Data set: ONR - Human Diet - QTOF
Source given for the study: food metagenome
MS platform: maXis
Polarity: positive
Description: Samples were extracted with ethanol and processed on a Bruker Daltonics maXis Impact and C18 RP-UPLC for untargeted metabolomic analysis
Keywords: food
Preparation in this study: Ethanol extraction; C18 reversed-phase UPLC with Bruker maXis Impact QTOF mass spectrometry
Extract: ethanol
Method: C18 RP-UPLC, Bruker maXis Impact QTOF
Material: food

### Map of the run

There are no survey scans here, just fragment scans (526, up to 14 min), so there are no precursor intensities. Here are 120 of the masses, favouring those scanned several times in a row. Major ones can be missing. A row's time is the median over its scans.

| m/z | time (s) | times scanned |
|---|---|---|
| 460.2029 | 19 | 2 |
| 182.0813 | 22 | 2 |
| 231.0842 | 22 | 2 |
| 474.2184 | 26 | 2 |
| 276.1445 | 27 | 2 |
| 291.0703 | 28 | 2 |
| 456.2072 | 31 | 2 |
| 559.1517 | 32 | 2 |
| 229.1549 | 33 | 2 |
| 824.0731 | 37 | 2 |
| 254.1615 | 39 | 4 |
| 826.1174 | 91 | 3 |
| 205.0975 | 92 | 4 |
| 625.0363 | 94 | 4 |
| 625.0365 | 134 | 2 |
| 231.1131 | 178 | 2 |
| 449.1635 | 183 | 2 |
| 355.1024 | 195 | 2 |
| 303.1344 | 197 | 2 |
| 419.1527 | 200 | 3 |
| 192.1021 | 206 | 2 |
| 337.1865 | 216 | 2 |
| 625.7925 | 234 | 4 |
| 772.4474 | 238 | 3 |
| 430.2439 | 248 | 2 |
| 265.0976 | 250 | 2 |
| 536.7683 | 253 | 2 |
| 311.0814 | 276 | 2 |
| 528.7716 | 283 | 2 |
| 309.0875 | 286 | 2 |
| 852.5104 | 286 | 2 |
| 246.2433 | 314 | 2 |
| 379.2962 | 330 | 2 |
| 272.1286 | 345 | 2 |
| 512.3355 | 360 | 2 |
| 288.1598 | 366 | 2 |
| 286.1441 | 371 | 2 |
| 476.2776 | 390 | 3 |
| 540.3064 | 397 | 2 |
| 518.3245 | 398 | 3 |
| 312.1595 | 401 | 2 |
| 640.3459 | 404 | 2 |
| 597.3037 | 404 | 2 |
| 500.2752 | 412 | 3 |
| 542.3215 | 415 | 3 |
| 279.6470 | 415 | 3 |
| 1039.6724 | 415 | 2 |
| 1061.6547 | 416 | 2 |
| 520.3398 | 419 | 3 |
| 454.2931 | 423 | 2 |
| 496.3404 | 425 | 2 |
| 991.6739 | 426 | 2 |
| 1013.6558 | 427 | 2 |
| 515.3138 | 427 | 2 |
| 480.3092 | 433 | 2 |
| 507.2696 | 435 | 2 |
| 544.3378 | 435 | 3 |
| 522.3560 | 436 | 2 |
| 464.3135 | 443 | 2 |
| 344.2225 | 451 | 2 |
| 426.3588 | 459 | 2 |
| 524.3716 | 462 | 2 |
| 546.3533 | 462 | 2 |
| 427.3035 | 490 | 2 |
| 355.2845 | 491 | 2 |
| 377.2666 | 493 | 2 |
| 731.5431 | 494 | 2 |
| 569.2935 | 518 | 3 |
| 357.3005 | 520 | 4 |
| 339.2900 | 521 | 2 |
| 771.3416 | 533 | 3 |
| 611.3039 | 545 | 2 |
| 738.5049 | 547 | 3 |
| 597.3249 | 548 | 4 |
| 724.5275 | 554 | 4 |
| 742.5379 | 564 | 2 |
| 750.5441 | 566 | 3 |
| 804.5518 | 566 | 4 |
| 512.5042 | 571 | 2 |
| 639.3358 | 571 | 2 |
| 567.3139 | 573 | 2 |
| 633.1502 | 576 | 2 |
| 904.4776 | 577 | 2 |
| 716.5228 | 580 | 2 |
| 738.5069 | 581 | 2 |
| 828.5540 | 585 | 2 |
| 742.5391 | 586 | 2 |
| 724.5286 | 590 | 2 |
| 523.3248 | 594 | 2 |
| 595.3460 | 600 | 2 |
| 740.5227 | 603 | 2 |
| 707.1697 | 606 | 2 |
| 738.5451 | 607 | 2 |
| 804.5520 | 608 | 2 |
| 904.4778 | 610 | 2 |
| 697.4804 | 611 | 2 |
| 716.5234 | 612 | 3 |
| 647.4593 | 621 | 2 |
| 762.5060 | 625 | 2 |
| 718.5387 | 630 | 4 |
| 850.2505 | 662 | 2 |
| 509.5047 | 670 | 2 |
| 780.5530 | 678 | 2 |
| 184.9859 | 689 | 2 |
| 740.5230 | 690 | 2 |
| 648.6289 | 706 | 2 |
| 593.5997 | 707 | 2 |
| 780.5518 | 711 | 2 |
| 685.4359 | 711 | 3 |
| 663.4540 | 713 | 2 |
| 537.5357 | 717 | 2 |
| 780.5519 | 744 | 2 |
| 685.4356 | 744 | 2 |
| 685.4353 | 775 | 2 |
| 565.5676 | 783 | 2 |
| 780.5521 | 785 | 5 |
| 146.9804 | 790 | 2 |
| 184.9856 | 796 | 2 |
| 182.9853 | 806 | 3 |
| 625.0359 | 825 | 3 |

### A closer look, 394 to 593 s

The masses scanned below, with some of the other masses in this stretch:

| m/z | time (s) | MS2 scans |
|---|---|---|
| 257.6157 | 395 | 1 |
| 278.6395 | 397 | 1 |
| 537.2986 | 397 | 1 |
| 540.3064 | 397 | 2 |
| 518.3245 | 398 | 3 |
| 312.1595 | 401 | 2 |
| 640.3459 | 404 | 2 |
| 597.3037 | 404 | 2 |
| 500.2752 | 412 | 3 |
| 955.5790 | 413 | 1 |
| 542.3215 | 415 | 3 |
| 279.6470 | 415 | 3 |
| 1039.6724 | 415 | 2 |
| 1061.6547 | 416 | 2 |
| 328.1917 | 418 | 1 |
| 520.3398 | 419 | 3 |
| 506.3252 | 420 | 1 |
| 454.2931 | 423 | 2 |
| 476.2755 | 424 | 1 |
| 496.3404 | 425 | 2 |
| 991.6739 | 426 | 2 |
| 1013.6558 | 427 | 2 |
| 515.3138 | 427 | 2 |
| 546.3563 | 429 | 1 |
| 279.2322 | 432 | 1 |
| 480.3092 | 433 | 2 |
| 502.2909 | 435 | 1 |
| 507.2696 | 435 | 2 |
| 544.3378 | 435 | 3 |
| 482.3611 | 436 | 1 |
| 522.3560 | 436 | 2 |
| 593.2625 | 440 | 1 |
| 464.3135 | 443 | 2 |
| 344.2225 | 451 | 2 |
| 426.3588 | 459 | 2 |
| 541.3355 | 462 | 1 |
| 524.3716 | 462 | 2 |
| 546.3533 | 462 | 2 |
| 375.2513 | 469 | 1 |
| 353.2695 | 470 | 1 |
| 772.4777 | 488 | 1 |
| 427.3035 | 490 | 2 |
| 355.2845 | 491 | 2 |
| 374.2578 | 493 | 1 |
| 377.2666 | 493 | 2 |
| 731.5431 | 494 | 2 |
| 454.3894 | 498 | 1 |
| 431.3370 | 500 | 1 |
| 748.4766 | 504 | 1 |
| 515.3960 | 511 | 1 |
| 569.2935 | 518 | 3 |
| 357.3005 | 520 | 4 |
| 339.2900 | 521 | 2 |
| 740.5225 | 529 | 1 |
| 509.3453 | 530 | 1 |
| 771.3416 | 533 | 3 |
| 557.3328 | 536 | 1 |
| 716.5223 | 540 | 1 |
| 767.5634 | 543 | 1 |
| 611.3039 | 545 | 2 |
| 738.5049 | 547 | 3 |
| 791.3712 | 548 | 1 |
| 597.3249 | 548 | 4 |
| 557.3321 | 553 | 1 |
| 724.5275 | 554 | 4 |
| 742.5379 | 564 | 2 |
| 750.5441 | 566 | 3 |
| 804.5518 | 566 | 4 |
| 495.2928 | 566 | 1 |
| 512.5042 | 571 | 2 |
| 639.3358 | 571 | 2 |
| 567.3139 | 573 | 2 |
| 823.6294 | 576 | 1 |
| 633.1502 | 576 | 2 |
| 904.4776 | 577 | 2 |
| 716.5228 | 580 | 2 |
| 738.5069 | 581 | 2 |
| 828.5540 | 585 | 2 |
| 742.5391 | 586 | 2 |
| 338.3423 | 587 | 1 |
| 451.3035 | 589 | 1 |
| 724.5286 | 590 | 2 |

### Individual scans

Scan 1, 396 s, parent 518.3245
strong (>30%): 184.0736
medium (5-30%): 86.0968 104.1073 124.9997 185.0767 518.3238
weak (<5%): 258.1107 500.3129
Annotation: lysophosphatidylcholine; LPC 18:3; C26H48NO7P; [M+H]+. The chain is known only by its carbons and double bonds.
Peak assignments:
518.3238 = C26H49NO7P+ (precursor)
500.3129 = C26H47NO6P+ (loss of H2O)
184.0736 = C5H15NO4P+
124.9997 = C2H6O4P+
104.1073 = C5H14NO+
86.0968 = C5H12N+

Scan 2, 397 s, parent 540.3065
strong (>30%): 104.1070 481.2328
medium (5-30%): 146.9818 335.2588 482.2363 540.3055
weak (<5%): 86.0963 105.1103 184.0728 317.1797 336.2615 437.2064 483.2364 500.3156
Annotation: Appears at about the same time as scan 1, and the two masses fit one molecule, C26H48NO7P, as [M+H]+ there and [M+Na]+ here. So this ion is probably C26H48NNaO7P+.
Peak assignments:
540.3055 = C26H48NNaO7P+ (precursor)
481.2328 = C23H39NaO7P+ (loss of C3H9N)
335.2588 = C21H35O3+
146.9818 = C2H5NaO4P+
104.1070 = C5H14NO+

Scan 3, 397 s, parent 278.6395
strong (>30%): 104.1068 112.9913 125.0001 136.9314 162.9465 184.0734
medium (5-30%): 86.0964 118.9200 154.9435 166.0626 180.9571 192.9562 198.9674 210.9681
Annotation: No confident match or formula.

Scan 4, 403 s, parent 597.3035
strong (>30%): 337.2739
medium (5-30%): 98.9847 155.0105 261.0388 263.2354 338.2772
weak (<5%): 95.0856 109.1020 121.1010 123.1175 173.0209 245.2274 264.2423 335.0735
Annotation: A weak lead: LPI 18:2, C27H49O12P, [M+H]+. (p = 0.67).
Peak assignments:
337.2739 = C21H37O3+
335.0735 = C9H20O11P+
261.0388 = C13H9O6+
173.0209 = C3H10O6P+
155.0105 = C3H8O5P+
109.1020 = C8H13+
98.9847 = H4O4P+

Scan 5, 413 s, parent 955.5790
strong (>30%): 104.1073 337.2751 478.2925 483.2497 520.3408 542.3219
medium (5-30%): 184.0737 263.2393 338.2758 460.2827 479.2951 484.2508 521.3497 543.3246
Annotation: Best ion formula, uncertain: C46H89N2O14P2+. A better scan would help confirm this. (p = 0.81).
Peak assignments:
478.2925 = C23H45NO7P+
460.2827 = C23H43NO6P+
337.2751 = C21H37O3+
184.0737 = C5H15NO4P+
104.1073 = C5H14NO+

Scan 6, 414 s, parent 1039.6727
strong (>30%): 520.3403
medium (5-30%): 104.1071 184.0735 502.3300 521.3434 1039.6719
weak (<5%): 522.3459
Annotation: Best ion formula, uncertain: C52H101N2O14P2+. Much of the strong signal is not assigned to this ion.

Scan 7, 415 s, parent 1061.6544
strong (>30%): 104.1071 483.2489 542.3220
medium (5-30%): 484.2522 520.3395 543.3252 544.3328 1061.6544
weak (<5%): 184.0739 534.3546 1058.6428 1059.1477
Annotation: Best ion formula, uncertain: C52H100N2NaO14P2+. Much of the strong signal is not assigned to this ion.

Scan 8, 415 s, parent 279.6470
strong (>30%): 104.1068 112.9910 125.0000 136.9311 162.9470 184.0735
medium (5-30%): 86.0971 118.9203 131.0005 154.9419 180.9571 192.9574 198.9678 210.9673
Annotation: Not annotated.

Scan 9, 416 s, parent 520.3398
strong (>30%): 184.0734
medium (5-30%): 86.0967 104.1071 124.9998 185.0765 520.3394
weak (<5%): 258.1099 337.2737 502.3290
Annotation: Lipid: LPC 18:2 (C26H50NO7P, [M+H]+).
Peak assignments:
520.3394 = C26H51NO7P+ (precursor)
502.3290 = C26H49NO6P+ (loss of H2O)
184.0734 = C5H15NO4P+
124.9998 = C2H6O4P+
104.1071 = C5H14NO+
86.0967 = C5H12N+

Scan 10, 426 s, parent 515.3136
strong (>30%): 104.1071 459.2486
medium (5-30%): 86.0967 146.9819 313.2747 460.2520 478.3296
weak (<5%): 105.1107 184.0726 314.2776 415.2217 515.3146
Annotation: Fragments with one fitting formula: 104.1071 C5H14NO+, 86.0967 C5H12N+.

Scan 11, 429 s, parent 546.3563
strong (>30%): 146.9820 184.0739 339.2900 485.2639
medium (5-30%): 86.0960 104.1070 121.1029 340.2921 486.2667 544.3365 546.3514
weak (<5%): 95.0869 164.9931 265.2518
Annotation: Ion formula C28H53NO7P+; adduct and structure open. Much of the strong signal is not assigned to this ion.

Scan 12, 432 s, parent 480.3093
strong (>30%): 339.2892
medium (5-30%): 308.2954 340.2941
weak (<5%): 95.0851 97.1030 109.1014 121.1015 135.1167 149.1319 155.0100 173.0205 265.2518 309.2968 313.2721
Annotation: Fragments are those of a lysophosphatidylethanolamine. Mass fits LPE 18:1, C23H46NO7P, as [M+H]+.
Peak assignments:
339.2892 = C21H39O3+ (loss of C2H8NO4P)
308.2954 = C20H38NO+ (loss of C3H9O6P)
155.0100 = C3H8O5P+

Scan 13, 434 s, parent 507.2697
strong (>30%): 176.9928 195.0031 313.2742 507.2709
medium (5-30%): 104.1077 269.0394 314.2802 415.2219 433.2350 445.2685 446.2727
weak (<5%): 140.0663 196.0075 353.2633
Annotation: Probably LPG 16:0, C22H45O9P, as [M+Na]+. (p = 0.83).
Peak assignments:
507.2709 = C22H45NaO9P+ (precursor)
445.2685 = C21H43NaO6P+ (loss of CH2O3)
433.2350 = C21H38O7P+
415.2219 = C19H37NaO6P+ (loss of C3H8O3)
313.2742 = C19H37O3+ (loss of C3H8NaO6P)
195.0031 = C3H9NaO6P+
176.9928 = C3H7NaO5P+

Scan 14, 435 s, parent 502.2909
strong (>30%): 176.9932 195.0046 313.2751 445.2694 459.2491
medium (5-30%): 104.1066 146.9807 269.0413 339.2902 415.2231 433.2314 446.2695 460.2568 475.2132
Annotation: Appears at about the same time as scan 12, and together they fit one molecule, C23H46NO7P, as [M+H]+ there and [M+Na]+ here. So this ion is probably C23H46NNaO7P+.
Peak assignments:
459.2491 = C21H41NaO7P+ (loss of C2H5N)
445.2694 = C21H43NaO6P+ (loss of C2H3NO)
415.2231 = C19H37NaO6P+ (loss of C4H9NO)
339.2902 = C21H39O3+ (loss of C2H7NNaO4P)
313.2751 = C19H37O3+ (loss of C4H9NNaO4P)
176.9932 = C3H7NaO5P+
104.1066 = C5H14NO+

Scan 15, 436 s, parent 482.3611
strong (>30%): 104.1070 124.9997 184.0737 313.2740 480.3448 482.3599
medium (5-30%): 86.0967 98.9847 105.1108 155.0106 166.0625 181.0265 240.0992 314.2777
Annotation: A weak lead: PC O-16:0, C24H52NO6P, [M+H]+. (p = 0.64).
Peak assignments:
482.3599 = C24H53NO6P+ (precursor)
313.2740 = C19H37O3+
240.0992 = C8H19NO5P+
184.0737 = C5H15NO4P+
181.0265 = C5H10O5P+
166.0625 = C5H13NO3P+
155.0106 = C3H8O5P+
124.9997 = C2H6O4P+
104.1070 = C5H14NO+
98.9847 = H4O4P+
86.0967 = C5H12N+

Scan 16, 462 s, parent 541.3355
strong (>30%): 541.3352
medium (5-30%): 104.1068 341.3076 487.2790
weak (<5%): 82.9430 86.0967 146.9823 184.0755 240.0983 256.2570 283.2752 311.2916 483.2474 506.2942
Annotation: Fragments with one fitting formula: 104.1068 C5H14NO+, 86.0967 C5H12N+.

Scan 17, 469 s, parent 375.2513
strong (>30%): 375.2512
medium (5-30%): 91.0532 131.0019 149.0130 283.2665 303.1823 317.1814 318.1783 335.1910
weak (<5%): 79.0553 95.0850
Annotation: Ion formula C21H36NaO4+; adduct and structure open. This ion alone may not settle the call.

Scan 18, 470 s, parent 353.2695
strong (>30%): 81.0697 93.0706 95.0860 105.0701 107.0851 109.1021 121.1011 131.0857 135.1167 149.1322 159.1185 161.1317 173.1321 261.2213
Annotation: A weak lead: MG 18:3, C21H36O4, [M+H]+. (p = 0.57).
Peak assignments:
261.2213 = C18H29O+ (loss of C3H8O3)
173.1321 = C13H17+
161.1317 = C12H17+ (loss of C9H20O4)
149.1322 = C11H17+
135.1167 = C10H15+
131.0857 = C10H11+
121.1011 = C9H13+
109.1021 = C8H13+
107.0851 = C8H11+
105.0701 = C8H9+
95.0860 = C7H11+
93.0706 = C7H9+
81.0697 = C6H9+

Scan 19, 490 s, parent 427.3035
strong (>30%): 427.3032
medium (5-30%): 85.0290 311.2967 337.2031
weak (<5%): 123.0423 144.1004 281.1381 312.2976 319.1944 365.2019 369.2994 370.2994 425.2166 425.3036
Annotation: Ion formula C22H44NaO6+; adduct and structure open. This ion alone may not settle the call.

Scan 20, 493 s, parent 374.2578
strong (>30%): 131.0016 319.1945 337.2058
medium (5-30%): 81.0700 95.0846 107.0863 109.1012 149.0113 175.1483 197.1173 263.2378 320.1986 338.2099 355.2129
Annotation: Fragments with one fitting formula: 109.1012 C8H13+, 81.0700 C6H9+.

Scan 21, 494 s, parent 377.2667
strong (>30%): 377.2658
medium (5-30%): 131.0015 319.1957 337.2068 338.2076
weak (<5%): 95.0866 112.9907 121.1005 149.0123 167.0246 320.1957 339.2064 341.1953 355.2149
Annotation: Ion formula C21H38NaO4+; adduct and structure open. This ion alone may not settle the call.

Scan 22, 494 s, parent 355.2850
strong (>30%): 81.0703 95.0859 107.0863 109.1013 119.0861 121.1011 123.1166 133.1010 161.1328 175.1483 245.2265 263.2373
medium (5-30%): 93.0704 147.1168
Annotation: Likely formula C21H38O4 ([M+H]+, ion C21H39O4+). (p = 0.95).
Peak assignments:
263.2373 = C18H31O+ (loss of C3H8O3)
245.2265 = C18H29+
175.1483 = C13H19+
161.1328 = C12H17+
147.1168 = C11H15+
133.1010 = C10H13+
123.1166 = C9H15+
121.1011 = C9H13+
119.0861 = C9H11+
109.1013 = C8H13+
107.0863 = C8H11+
95.0859 = C7H11+
93.0704 = C7H9+
81.0703 = C6H9+

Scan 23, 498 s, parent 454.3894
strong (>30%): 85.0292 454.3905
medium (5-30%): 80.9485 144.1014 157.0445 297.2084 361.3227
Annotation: Best ion formula, uncertain: C27H52NO4+. (p = 0.72).
Peak assignments:
454.3905 = C27H52NO4+ (precursor)
144.1014 = C7H14NO2+
85.0292 = C4H5O2+

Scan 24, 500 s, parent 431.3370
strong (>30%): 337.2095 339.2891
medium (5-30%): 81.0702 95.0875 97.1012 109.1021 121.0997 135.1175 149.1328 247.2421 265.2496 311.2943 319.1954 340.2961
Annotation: Likely formula C24H46O6 ([M+H]+, ion C24H47O6+). (p = 0.96). Likely class: Glycerolipids.
Peak assignments:
339.2891 = C21H39O3+ (loss of C3H8O3)
311.2943 = C20H39O2+ (loss of C4H8O4)
149.1328 = C11H17+
135.1175 = C10H15+
109.1021 = C8H13+
97.1012 = C7H13+
81.0702 = C6H9+
Chance of each structure for C24H46O6 [M+H]+:
Diglyceryl monooleate, CCCCCCCCC=CCCCCCCCC(=O)OCC(O)COCC(O)CO (18%)
[2-(2,3-dihydroxypropoxy)-3-hydroxypropyl] octadec-9-enoate, CCCCCCCCC=CCCCCCCCC(=O)OCC(CO)OCC(O)CO (15%)
CCCCCCCCC=CCCCCCCCC(=O)OC(CO)COCC(O)CO (10%)
not listed (57%)

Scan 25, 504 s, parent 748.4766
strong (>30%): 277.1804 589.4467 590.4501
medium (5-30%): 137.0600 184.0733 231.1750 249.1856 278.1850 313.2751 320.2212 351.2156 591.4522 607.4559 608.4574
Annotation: Best ion formula, uncertain: C38H71NO11P+. (p = 0.59).
Peak assignments:
608.4574 = C36H65O5P+•
607.4559 = C36H63O7+ (loss of C2H8NO4P)
589.4467 = C36H61O6+
313.2751 = C19H37O3+
277.1804 = C17H25O3+
249.1856 = C16H25O2+
231.1750 = C16H23O+
184.0733 = C5H15NO4P+
137.0600 = C8H9O2+

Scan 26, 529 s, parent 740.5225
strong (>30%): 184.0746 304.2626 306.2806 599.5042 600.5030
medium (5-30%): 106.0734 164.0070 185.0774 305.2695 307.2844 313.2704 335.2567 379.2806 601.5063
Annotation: Ion formula C41H75NO8P+; adduct and structure open.

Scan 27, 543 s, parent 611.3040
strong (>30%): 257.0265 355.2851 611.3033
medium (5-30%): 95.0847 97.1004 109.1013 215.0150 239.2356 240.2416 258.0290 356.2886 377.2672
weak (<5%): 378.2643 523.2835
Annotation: Likely formula C29H48O12 ([M+Na]+, ion C29H48NaO12+). (p = 0.90). Likely class: Carboxylic acids and derivatives.
Peak assignments:
611.3033 = C29H48NaO12+ (precursor)
377.2672 = C21H38NaO4+
355.2851 = C21H39O4+
257.0265 = C8H10NaO8+
109.1013 = C8H13+
97.1004 = C7H13+
95.0847 = C7H11+
Chance of each structure for C29H48O12 [M+Na]+:
CCCCCCCCCCCCCCCC(=O)OCC(COC(=O)C(OC(C)=O)C(OC(C)=O)C(=O)O)OC(C)=O (in silico) (16%)
CCCCCCCCCCCCCCCC(=O)OC(COC(C)=O)COC(=O)C(OC(C)=O)C(OC(C)=O)C(=O)O (in silico) (5%)
not listed (79%)

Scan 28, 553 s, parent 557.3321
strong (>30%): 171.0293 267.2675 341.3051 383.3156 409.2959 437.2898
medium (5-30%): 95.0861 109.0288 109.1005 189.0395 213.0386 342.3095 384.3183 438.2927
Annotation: Likely formula C29H48O10 ([M+H]+, ion C29H49O10+). (p = 0.85).
Peak assignments:
437.2898 = C25H41O6+ (loss of C4H8O4)
409.2959 = C24H41O5+ (loss of C5H8O5)
383.3156 = C23H43O4+ (loss of C6H6O6)
341.3051 = C21H41O3+
213.0386 = C9H9O6+
189.0395 = C7H9O6+
171.0293 = C7H7O5+
109.1005 = C8H13+
109.0288 = C6H5O2+
95.0861 = C7H11+
Chance of each structure for C29H50O11 [M+H-H2O]+:
CCCCCCCCCCCCCCCCCC(=O)OCC(O)COC(=O)C(OC(C)=O)C(OC(C)=O)C(=O)O (8%)
CCCCCCCCCCCCCCCCCC(=O)OCC(CO)OC(=O)C(OC(C)=O)C(OC(C)=O)C(=O)O (4%)
not listed (88%)

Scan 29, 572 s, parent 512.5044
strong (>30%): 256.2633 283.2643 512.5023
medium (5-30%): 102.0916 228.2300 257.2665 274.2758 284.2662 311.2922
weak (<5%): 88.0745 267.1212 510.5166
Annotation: Ion formula C32H66NO3+; adduct and structure open. A better scan would help confirm this. (p = 0.92).
Peak assignments:
512.5023 = C32H66NO3+ (precursor)
283.2643 = C18H35O2+
256.2633 = C16H34NO+
102.0916 = C5H12NO+

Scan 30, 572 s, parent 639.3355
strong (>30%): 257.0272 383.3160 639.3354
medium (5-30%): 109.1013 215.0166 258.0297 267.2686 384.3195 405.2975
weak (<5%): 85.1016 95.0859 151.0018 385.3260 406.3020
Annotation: [M+Na]+ of C31H52O12; a weak lead is CCCCCCCCCCCCCCCCCC(=O)OCC(COC(=O)C(OC(C)=O)C(OC(C)=O)C(=O)O)OC(C)=O or something close to it. (p = 0.63). Likely class: Carboxylic acids and derivatives.
Peak assignments:
639.3354 = C31H52NaO12+ (precursor)
405.2975 = C23H42NaO4+
383.3160 = C23H43O4+
267.2686 = C18H35O+
257.0272 = C8H10NaO8+
215.0166 = C6H8NaO7+
109.1013 = C8H13+
95.0859 = C7H11+

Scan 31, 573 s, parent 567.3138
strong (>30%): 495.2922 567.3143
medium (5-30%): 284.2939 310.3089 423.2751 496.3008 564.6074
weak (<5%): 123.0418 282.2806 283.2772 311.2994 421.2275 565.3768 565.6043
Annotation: Best ion formula, uncertain: C28H48NaO10+. This ion alone may not settle the call. (p = 0.65).
Peak assignments:
567.3143 = C28H48NaO10+ (precursor)
495.2922 = C25H44NaO8+ (loss of C3H4O2)
423.2751 = C24H39O6+ (loss of C4H9NaO4)
123.0418 = C5H8NaO2+

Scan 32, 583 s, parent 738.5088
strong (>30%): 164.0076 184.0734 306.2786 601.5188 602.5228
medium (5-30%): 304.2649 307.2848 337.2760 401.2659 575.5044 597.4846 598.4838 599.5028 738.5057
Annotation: Best ion formula, uncertain: C39H74NNaO8P+. (p = 0.88). Likely class: Glycerophospholipids.
Peak assignments:
738.5057 = C39H74NNaO8P+ (precursor)
601.5188 = C37H70NaO4+ (loss of C2H4NO4P)
599.5028 = C37H68NaO4+ (loss of C2H6NO4P)
598.4838 = C38H64NO4+
597.4846 = C37H66NaO4+ (loss of C2H8NO4P)
575.5044 = C37H67O4+ (loss of C2H7NNaO4P)
306.2786 = C20H36NO+
164.0076 = C2H8NNaO4P+

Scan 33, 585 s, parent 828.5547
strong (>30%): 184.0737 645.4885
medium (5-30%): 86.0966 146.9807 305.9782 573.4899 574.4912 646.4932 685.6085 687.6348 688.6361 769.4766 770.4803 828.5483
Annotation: Best ion formula, uncertain: C46H80NNaO8P+. (p = 0.89). Likely class: Glycerophospholipids.
Peak assignments:
828.5483 = C46H80NNaO8P+ (precursor)
769.4766 = C43H71NaO8P+ (loss of C3H9N)
645.4885 = C43H65O4+
573.4899 = C37H65O4+
305.9782 = C10H6NNaO7P+
86.0966 = C5H12N+

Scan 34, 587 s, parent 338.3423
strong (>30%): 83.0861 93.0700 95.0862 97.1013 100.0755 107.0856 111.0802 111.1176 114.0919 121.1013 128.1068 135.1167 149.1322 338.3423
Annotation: Likely formula C22H43NO ([M+H]+, ion C22H44NO+). (p = 0.96). Likely class: Fatty Acyls.
Peak assignments:
338.3423 = C22H44NO+ (precursor)
149.1322 = C11H17+
135.1167 = C10H15+
128.1068 = C7H14NO+
121.1013 = C9H13+
114.0919 = C6H12NO+
111.1176 = C8H15+
111.0802 = C7H11O+
107.0856 = C8H11+
100.0755 = C5H10NO+
97.1013 = C7H13+
95.0862 = C7H11+
93.0700 = C7H9+
83.0861 = C6H11+

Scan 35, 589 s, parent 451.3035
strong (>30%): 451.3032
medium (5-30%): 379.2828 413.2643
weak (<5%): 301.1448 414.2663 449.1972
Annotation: Best ion formula, uncertain: C24H44NaO6+.

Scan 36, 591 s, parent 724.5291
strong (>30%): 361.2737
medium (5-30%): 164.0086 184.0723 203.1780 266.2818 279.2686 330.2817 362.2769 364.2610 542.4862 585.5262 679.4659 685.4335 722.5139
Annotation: Best ion formula, uncertain: C41H75NO7P+. (p = 0.89). Likely class: Glycerophospholipids. A better scan would help confirm this.
Peak assignments:
585.5262 = C39H69O3+ (loss of C2H6NO4P)
364.2610 = C18H39NO4P+
361.2737 = C23H37O3+
279.2686 = C19H35O+

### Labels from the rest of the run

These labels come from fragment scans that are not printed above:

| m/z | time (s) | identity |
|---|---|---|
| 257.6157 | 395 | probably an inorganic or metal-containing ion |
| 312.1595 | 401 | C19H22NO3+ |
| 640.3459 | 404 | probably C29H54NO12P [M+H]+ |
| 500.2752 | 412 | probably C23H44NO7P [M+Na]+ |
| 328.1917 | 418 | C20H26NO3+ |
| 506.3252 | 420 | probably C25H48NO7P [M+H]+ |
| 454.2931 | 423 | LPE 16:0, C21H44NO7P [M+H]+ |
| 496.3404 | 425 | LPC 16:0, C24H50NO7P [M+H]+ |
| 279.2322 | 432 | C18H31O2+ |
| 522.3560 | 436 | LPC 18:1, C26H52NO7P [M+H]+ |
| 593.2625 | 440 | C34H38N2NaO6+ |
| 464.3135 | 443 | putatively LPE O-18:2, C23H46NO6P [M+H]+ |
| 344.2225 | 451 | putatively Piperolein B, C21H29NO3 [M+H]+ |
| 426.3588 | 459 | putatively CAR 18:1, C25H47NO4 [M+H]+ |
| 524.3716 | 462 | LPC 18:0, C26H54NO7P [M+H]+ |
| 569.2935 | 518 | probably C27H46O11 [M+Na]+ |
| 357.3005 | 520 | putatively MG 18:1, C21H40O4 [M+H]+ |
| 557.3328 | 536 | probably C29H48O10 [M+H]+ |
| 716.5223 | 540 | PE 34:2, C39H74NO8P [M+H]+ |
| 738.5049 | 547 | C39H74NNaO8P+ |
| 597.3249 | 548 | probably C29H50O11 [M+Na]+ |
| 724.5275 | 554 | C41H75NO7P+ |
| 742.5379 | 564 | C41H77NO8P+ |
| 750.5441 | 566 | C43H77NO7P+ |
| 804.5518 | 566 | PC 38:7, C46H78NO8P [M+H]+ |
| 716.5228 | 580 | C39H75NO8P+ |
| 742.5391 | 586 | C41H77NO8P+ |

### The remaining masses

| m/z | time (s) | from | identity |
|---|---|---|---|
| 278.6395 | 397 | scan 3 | unknown |
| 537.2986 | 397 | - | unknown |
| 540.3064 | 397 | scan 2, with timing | probably [M+Na]+ of the molecule that gives 518.3245 (LPC 18:3) |
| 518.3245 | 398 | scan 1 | LPC 18:3, C26H48NO7P [M+H]+ |
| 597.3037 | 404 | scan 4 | tentatively LPI 18:2, C27H49O12P [M+H]+ |
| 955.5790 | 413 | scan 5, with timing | probably [2M+H]+ of the molecule that gives 500.2752 (C23H44NO7P) |
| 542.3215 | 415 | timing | probably [M+Na]+ of the molecule that gives 520.3398 (LPC 18:2) |
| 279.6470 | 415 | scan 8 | unknown |
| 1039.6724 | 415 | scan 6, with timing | probably [2M+H]+ of the molecule that gives 520.3398 (LPC 18:2) |
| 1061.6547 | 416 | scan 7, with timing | probably [2M+Na]+ of the molecule that gives 520.3398 (LPC 18:2) |
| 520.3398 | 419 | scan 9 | LPC 18:2, C26H50NO7P [M+H]+ |
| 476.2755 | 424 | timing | probably [M+Na]+ of the molecule that gives 454.2931 (LPE 16:0) |
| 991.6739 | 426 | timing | probably [2M+H]+ of the molecule that gives 496.3404 (LPC 16:0) |
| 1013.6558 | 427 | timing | probably [2M+Na]+ of the molecule that gives 496.3404 (LPC 16:0) |
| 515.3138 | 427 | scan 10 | unknown |
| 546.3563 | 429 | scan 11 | probably C28H53NO7P+ (the spectrum may be mixed) |
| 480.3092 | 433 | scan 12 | LPE 18:1, C23H46NO7P [M+H]+ |
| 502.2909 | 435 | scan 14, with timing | probably [M+Na]+ of the molecule that gives 480.3092 (LPE 18:1) |
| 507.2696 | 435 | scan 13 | likely LPG 16:0, C22H45O9P [M+Na]+ |
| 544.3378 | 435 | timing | probably [M+Na]+ of the molecule that gives 522.3560 (LPC 18:1) |
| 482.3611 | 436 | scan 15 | tentatively PC O-16:0, C24H52NO6P [M+H]+ |
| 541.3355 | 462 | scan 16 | unknown |
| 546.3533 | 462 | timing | probably [M+Na]+ of the molecule that gives 524.3716 (LPC 18:0) |
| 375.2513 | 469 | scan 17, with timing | probably [M+Na]+ of the molecule that gives 353.2695 (tentatively MG 18:3) |
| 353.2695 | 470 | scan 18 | tentatively MG 18:3, C21H36O4 [M+H]+ |
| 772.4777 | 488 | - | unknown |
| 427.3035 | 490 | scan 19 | probably C22H44NaO6+ |
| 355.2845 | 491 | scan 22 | probably C21H38O4 [M+H]+ |
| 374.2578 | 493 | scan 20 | unknown |
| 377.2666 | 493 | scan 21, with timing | probably [M+Na]+ of the molecule that gives 355.2845 (C21H38O4) |
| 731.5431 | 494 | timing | probably [2M+Na]+ of the molecule that gives 355.2845 (C21H38O4) |
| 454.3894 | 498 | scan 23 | tentatively C27H52NO4+ |
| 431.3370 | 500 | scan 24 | probably C24H46O6 [M+H]+ |
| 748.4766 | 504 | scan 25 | tentatively C38H71NO11P+ |
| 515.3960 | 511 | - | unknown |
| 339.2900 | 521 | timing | probably [M+H-H2O]+ of the molecule that gives 357.3005 (putatively MG 18:1) |
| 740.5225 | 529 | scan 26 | probably C41H75NO8P+ |
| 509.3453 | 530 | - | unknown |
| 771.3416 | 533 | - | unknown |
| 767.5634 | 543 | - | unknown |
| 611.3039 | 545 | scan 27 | probably C29H48O12 [M+Na]+ |
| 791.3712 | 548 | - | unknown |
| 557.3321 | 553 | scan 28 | probably C29H48O10 [M+H]+ |
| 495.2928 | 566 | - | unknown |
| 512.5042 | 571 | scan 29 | probably C32H66NO3+ |
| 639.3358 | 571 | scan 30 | tentatively CCCCCCCCCCCCCCCCCC(=O)OCC(COC(=O)C(OC(C)=O)C(OC(C)=O)C(=O)O)OC(C)=O or an isomer, C31H52O12 [M+Na]+ |
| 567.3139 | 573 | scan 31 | tentatively C28H48NaO10+ |
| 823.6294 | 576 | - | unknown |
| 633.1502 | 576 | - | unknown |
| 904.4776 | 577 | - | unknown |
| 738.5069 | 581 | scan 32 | tentatively C39H74NNaO8P+ |
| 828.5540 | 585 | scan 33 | tentatively C46H80NNaO8P+ |
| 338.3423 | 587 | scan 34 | probably C22H43NO [M+H]+ |
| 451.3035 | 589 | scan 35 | tentatively C24H44NaO6+ |
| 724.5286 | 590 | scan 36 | tentatively C41H75NO7P+ |

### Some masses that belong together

- At 398 s, 2 masses probably come from one molecule, LPC 18:3 (C26H48NO7P): 518.3245 [M+H]+ and 540.3064 [M+Na]+.
- At 412 s, 2 masses probably come from one molecule, C23H44NO7P: 500.2752 [M+Na]+ and 955.5790 [2M+H]+.
- At 419 s, 4 masses probably come from one molecule, LPC 18:2 (C26H50NO7P): 520.3398 [M+H]+, 542.3215 [M+Na]+, 1039.6724 [2M+H]+ and 1061.6547 [2M+Na]+.
- At 423 s, 2 masses probably come from one molecule, LPE 16:0 (C21H44NO7P): 454.2931 [M+H]+ and 476.2755 [M+Na]+.
- At 425 s, 3 masses probably come from one molecule, LPC 16:0 (C24H50NO7P): 496.3404 [M+H]+, 991.6739 [2M+H]+ and 1013.6558 [2M+Na]+.
- At 433 s, 2 masses probably come from one molecule, LPE 18:1 (C23H46NO7P): 480.3092 [M+H]+ and 502.2909 [M+Na]+.
- At 436 s, 2 masses probably come from one molecule, LPC 18:1 (C26H52NO7P): 522.3560 [M+H]+ and 544.3378 [M+Na]+.
- At 462 s, 2 masses probably come from one molecule, LPC 18:0 (C26H54NO7P): 524.3716 [M+H]+ and 546.3533 [M+Na]+.
- At 470 s, 2 masses probably come from one molecule, tentatively MG 18:3 (C21H36O4): 353.2695 [M+H]+ and 375.2513 [M+Na]+.
- At 491 s, 3 masses probably come from one molecule, C21H38O4: 355.2845 [M+H]+, 377.2666 [M+Na]+ and 731.5431 [2M+Na]+.
- At 520 s, 2 masses probably come from one molecule, putatively MG 18:1 (C21H40O4): 357.3005 [M+H]+ and 339.2900 [M+H-H2O]+.